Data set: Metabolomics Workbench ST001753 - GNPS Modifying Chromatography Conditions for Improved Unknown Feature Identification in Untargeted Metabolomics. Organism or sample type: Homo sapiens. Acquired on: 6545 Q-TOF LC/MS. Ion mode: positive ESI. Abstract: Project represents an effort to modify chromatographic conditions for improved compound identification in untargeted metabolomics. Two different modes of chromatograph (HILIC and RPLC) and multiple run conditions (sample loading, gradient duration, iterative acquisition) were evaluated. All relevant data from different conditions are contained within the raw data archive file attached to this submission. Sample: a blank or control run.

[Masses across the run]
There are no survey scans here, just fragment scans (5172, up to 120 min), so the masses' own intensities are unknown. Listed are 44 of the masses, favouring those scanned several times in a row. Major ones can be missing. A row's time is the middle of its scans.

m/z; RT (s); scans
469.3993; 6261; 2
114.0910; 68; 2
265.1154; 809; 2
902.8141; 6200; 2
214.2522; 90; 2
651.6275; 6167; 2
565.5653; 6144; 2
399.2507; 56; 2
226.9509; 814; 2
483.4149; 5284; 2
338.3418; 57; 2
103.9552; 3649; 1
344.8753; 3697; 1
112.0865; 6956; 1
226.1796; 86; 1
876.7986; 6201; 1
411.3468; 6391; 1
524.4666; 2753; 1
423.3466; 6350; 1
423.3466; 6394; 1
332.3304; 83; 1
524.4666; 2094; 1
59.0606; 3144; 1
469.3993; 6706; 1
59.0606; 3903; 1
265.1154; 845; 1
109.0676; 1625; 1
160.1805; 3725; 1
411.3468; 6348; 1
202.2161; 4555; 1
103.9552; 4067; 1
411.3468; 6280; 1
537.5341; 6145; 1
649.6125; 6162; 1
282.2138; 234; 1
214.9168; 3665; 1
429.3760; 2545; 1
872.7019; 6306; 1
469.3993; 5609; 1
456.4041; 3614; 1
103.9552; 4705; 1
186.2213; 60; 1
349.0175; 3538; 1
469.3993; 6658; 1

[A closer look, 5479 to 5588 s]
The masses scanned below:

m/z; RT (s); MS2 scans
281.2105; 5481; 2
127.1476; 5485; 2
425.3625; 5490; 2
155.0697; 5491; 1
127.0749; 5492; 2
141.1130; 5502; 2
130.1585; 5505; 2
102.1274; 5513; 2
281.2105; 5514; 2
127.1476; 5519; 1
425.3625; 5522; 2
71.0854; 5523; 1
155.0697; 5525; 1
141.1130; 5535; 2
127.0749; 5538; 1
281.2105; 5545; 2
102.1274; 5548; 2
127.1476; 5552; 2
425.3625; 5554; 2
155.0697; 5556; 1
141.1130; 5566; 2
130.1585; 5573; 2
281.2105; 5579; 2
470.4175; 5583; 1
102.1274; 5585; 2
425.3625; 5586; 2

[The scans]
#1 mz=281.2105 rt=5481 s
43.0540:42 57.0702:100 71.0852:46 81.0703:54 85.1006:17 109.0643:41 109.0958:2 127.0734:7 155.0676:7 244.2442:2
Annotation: Composition C17H29O3+; not identified further. (p = 0.99)

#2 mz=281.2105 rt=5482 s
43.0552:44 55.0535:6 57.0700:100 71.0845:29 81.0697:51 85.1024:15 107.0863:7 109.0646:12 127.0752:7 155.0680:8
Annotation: Composition C17H29O3+; not identified further. (p = 0.99)

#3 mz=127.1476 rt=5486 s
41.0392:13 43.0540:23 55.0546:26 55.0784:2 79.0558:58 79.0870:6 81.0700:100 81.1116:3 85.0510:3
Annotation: Composition C9H19+; not identified further. Much of the strong signal is not assigned to this ion.

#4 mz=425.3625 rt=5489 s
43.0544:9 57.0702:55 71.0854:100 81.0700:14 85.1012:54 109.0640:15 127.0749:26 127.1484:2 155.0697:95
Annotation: [M+H]+ of DINCH (C26H48O4); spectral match. CC(C)CCCCCCOC(=O)C1CCCCC1C(=O)OCCCCCCC(C)C

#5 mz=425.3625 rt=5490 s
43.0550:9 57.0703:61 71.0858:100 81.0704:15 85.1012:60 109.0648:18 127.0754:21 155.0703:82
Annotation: [M+H]+ of DINCH (C26H48O4); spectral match. CC(C)CCCCCCOC(=O)C1CCCCC1C(=O)OCCCCCCC(C)C

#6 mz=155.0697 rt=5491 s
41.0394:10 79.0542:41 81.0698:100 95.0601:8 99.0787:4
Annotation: Ion C8H11O3+, likely [M+H]+ of C8H10O3; structure open. (p = 0.83).
Structure candidates for C8H10O3 [M+H]+, most likely first:
  25% hexahydrophthalic anhydride, O=C1OC(=O)C2CCCCC12
  75% other

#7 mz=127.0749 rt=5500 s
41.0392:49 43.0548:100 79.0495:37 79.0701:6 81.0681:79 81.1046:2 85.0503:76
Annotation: Ion C7H11O2+, likely [M+H]+ of C7H10O2; structure open.

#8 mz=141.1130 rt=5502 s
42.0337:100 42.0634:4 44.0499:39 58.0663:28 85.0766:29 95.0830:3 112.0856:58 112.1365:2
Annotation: Neutral formula C6H12N4 ([M+H]+); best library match Methenamine, SMILES C1N2CN3CN1CN(C2)C3. Class: Triazinanes.

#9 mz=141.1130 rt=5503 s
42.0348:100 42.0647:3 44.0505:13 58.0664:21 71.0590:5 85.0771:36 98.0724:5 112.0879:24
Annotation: Neutral formula C6H12N4 ([M+H]+); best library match Methenamine, SMILES C1N2CN3CN1CN(C2)C3. Compound class: Triazinanes.

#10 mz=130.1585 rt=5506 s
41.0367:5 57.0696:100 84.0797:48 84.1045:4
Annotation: Composition C8H20N+; not identified further. (p = 1.00) Likely class: Organonitrogen compounds.

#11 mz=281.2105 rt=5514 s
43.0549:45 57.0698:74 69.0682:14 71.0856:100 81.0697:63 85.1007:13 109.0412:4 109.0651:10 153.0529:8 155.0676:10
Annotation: Composition C17H29O3+; not identified further. (p = 0.99)

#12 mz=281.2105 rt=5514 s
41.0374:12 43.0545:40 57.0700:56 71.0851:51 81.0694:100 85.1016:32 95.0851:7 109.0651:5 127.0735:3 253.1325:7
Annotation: Composition C17H29O3+; not identified further. (p = 0.99)

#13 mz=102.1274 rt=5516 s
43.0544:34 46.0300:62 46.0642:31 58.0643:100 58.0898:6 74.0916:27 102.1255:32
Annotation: Ion C6H16N+, likely [M+H]+ of C6H15N; structure open. (p = 0.96). Likely class: Organonitrogen compounds.
Structure candidates for C6H15N [M+H]+, most likely first:
  10% Triethylamine, CCN(CC)CC
  7% Dipropylamine, CCCNCCC
  5% hexylamine, CCCCCCN
  4% Diisopropylamine, CC(C)NC(C)C
  74% other

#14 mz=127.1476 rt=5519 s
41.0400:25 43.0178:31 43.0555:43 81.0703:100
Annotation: Tentative composition C9H19+. The call may need more than this one scan. Much of the strong signal is not assigned to this ion.

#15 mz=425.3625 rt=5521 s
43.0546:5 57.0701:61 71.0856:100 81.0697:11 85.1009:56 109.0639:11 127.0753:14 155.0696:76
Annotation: DINCH, C26H48O4, [M+H]+, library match (level 2). SMILES CC(C)CCCCCCOC(=O)C1CCCCC1C(=O)OCCCCCCC(C)C

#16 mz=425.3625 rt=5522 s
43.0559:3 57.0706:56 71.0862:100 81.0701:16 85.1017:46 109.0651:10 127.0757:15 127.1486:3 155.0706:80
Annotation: [M+H]+ of DINCH (C26H48O4); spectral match. C1(C(=O)OCCCCCCC(C)C)CCCCC1C(=O)OCCCCCCC(C)C

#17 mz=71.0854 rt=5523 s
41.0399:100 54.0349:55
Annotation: Composition C5H11+; not identified further. Possibly formed in the source.

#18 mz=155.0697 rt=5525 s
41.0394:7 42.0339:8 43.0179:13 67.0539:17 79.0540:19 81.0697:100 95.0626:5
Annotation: Composition C8H11O3+; not identified further. (p = 1.00)

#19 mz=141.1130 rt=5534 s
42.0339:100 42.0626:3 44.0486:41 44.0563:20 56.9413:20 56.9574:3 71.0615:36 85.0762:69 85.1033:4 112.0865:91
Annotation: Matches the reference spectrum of Methenamine. Formula C6H12N4, ion [M+H]+, structure C1N2CN3CN1CN(C2)C3. Compound class: Organoheterocyclic compounds / Triazinanes.

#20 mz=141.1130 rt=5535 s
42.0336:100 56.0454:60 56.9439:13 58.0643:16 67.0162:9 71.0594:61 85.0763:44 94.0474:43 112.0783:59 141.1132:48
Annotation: Composition C6H13N4+; not identified further. (p = 0.98) Likely class: Diazinanes.

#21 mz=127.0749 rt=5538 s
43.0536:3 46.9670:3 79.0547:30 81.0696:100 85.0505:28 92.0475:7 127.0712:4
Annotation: Ion C7H11O2+, likely [M+H]+ of C7H10O2; structure open. (p = 0.91)

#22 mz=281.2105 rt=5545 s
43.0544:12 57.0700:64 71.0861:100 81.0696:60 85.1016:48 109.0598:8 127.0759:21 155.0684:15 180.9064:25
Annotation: Composition C17H29O3+; not identified further. (p = 0.99)

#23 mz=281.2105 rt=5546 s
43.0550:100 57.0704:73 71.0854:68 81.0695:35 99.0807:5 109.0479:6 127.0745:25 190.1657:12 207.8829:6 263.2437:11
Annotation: Composition C17H29O3+; not identified further. (p = 0.99)

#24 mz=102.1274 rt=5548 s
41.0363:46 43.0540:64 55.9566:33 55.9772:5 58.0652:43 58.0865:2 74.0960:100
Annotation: Composition C6H16N+; not identified further. (p = 1.00) Likely class: Organonitrogen compounds.

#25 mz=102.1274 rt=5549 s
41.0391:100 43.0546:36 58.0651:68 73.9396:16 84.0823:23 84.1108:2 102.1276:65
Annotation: Composition C6H16N+; not identified further. (p = 1.00). Likely class: Organonitrogen compounds.
Structure candidates, most likely first:
  9% trimethyl(propyl)azanium, CCC[N+](C)(C)C as [M]+
  3% Triethylamine, CCN(CC)CC as [M+H]+
  88% other

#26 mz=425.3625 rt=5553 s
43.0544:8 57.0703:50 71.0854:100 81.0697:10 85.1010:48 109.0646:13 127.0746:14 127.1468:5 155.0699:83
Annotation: [M+H]+, C26H48O4, CC(C)CCCCCCOC(=O)C1CCCCC1C(=O)OCCCCCCC(C)C, DINCH [level 2] No standard was run, so an isomer is possible.

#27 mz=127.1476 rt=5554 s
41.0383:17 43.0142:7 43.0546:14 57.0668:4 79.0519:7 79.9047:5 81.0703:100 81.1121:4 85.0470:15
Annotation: Tentative composition C9H19+. This scan alone may not settle the call. Much of the strong signal is not assigned to this ion.

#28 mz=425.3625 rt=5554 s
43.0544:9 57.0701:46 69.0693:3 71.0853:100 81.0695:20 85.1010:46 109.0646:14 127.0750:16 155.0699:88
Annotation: [M+H]+ of DINCH (C26H48O4); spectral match. CC(C)CCCCCCOC(=O)C1CCCCC1C(=O)OCCCCCCC(C)C

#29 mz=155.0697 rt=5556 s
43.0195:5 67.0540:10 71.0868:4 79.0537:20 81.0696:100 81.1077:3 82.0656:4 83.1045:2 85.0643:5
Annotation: Composition C8H11O3+; not identified further. (p = 1.00)

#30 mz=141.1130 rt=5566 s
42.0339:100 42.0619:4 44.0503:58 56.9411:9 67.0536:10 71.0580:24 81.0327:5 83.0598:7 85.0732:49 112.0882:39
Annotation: Level 2: Methenamine | C6H12N4 | [M+H]+ | C1N2CN3CN1CN(C2)C3. Class: Triazinanes.

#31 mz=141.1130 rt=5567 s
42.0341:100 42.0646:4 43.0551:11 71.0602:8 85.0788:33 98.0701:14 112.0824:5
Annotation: Putatively Methenamine (C6H12N4, [M+H]+): C1N2CN3CN1CN(C2)C3. Belongs to Organoheterocyclic compounds / Triazinanes.

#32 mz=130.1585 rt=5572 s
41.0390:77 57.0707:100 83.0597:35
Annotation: Composition C8H20N+; not identified further. (p = 1.00) Likely class: Organonitrogen compounds.

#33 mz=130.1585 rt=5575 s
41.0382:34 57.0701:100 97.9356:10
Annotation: Composition C8H20N+; not identified further. (p = 1.00) Likely class: Organonitrogen compounds.

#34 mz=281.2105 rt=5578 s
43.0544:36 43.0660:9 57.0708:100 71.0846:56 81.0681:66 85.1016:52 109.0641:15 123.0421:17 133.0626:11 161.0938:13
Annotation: Composition C17H29O3+; not identified further. (p = 0.99)

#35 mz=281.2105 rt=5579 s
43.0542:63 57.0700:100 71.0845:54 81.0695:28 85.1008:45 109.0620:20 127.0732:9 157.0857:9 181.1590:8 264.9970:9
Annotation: Composition C17H29O3+; not identified further. (p = 0.99)

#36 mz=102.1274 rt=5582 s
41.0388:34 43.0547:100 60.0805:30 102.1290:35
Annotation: Composition C6H16N+; not identified further. (p = 1.00) Likely class: Organonitrogen compounds.

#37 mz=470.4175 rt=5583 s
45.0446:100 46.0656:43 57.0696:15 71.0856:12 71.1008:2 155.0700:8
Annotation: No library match. No formula scored well. Low-mass fragments fit 71.0856 C5H11+, 57.0696 C4H9+, 46.0656 C2H8N+.

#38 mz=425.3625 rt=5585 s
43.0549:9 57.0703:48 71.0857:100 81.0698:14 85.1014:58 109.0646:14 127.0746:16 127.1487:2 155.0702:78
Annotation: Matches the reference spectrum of DINCH. Formula C26H48O4, ion [M+H]+, structure C1(C(=O)OCCCCCCC(C)C)CCCCC1C(=O)OCCCCCCC(C)C.

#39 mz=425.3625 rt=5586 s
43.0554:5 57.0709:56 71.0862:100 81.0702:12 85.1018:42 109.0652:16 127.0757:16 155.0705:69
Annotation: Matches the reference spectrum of DINCH. Formula C26H48O4, ion [M+H]+, structure CC(C)CCCCCCOC(=O)C1CCCCC1C(=O)OCCCCCCC(C)C.

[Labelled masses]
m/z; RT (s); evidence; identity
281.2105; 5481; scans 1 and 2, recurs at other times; C17H29O3+ (perhaps background, or a peak's tail)
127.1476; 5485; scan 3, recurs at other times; probably C9H19+ (the spectrum may be mixed) (perhaps background, or a peak's tail)
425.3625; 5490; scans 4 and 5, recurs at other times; putatively DINCH, C26H48O4 [M+H]+, usually a lab contaminant (perhaps background, or a peak's tail)
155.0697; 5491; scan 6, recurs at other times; probably C8H10O3 [M+H]+ (perhaps background, or a peak's tail)
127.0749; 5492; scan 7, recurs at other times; probably C7H10O2 [M+H]+ (perhaps background, or a peak's tail)
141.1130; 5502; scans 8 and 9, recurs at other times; putatively Methenamine, C6H12N4 [M+H]+, usually a lab contaminant (perhaps background, or a peak's tail)
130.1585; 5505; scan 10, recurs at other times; C8H20N+ (perhaps background, or a peak's tail)
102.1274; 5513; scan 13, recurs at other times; probably C6H15N [M+H]+ (perhaps background, or a peak's tail)
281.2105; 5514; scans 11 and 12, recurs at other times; C17H29O3+ (perhaps background, or a peak's tail)
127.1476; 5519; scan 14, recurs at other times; tentatively C9H19+ (the spectrum may be mixed) (perhaps background, or a peak's tail)
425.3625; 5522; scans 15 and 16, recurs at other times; putatively DINCH, C26H48O4 [M+H]+, usually a lab contaminant (perhaps background, or a peak's tail)
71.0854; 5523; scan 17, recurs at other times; probably C5H11+ (perhaps background, or a peak's tail)
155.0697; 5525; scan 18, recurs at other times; C8H11O3+ (perhaps background, or a peak's tail)
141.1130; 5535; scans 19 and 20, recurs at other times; putatively Methenamine, C6H12N4 [M+H]+, usually a lab contaminant (perhaps background, or a peak's tail)
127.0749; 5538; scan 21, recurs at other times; probably C7H10O2 [M+H]+ (perhaps background, or a peak's tail)
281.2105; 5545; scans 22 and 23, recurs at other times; C17H29O3+ (perhaps background, or a peak's tail)
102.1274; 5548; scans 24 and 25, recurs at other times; C6H16N+ (perhaps background, or a peak's tail)
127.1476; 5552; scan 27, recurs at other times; tentatively C9H19+ (the spectrum may be mixed) (perhaps background, or a peak's tail)
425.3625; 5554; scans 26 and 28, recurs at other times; putatively DINCH, C26H48O4 [M+H]+, usually a lab contaminant (perhaps background, or a peak's tail)
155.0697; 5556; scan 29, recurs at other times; C8H11O3+ (perhaps background, or a peak's tail)
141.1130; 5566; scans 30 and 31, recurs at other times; putatively Methenamine, C6H12N4 [M+H]+, usually a lab contaminant (perhaps background, or a peak's tail)
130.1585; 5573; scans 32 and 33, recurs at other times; C8H20N+ (perhaps background, or a peak's tail)
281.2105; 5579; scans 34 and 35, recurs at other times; C17H29O3+ (perhaps background, or a peak's tail)
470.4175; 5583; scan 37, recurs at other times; no label (perhaps background, or a peak's tail)
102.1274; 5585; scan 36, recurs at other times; C6H16N+ (perhaps background, or a peak's tail)
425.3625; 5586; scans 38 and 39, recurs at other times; putatively DINCH, C26H48O4 [M+H]+, usually a lab contaminant (perhaps background, or a peak's tail)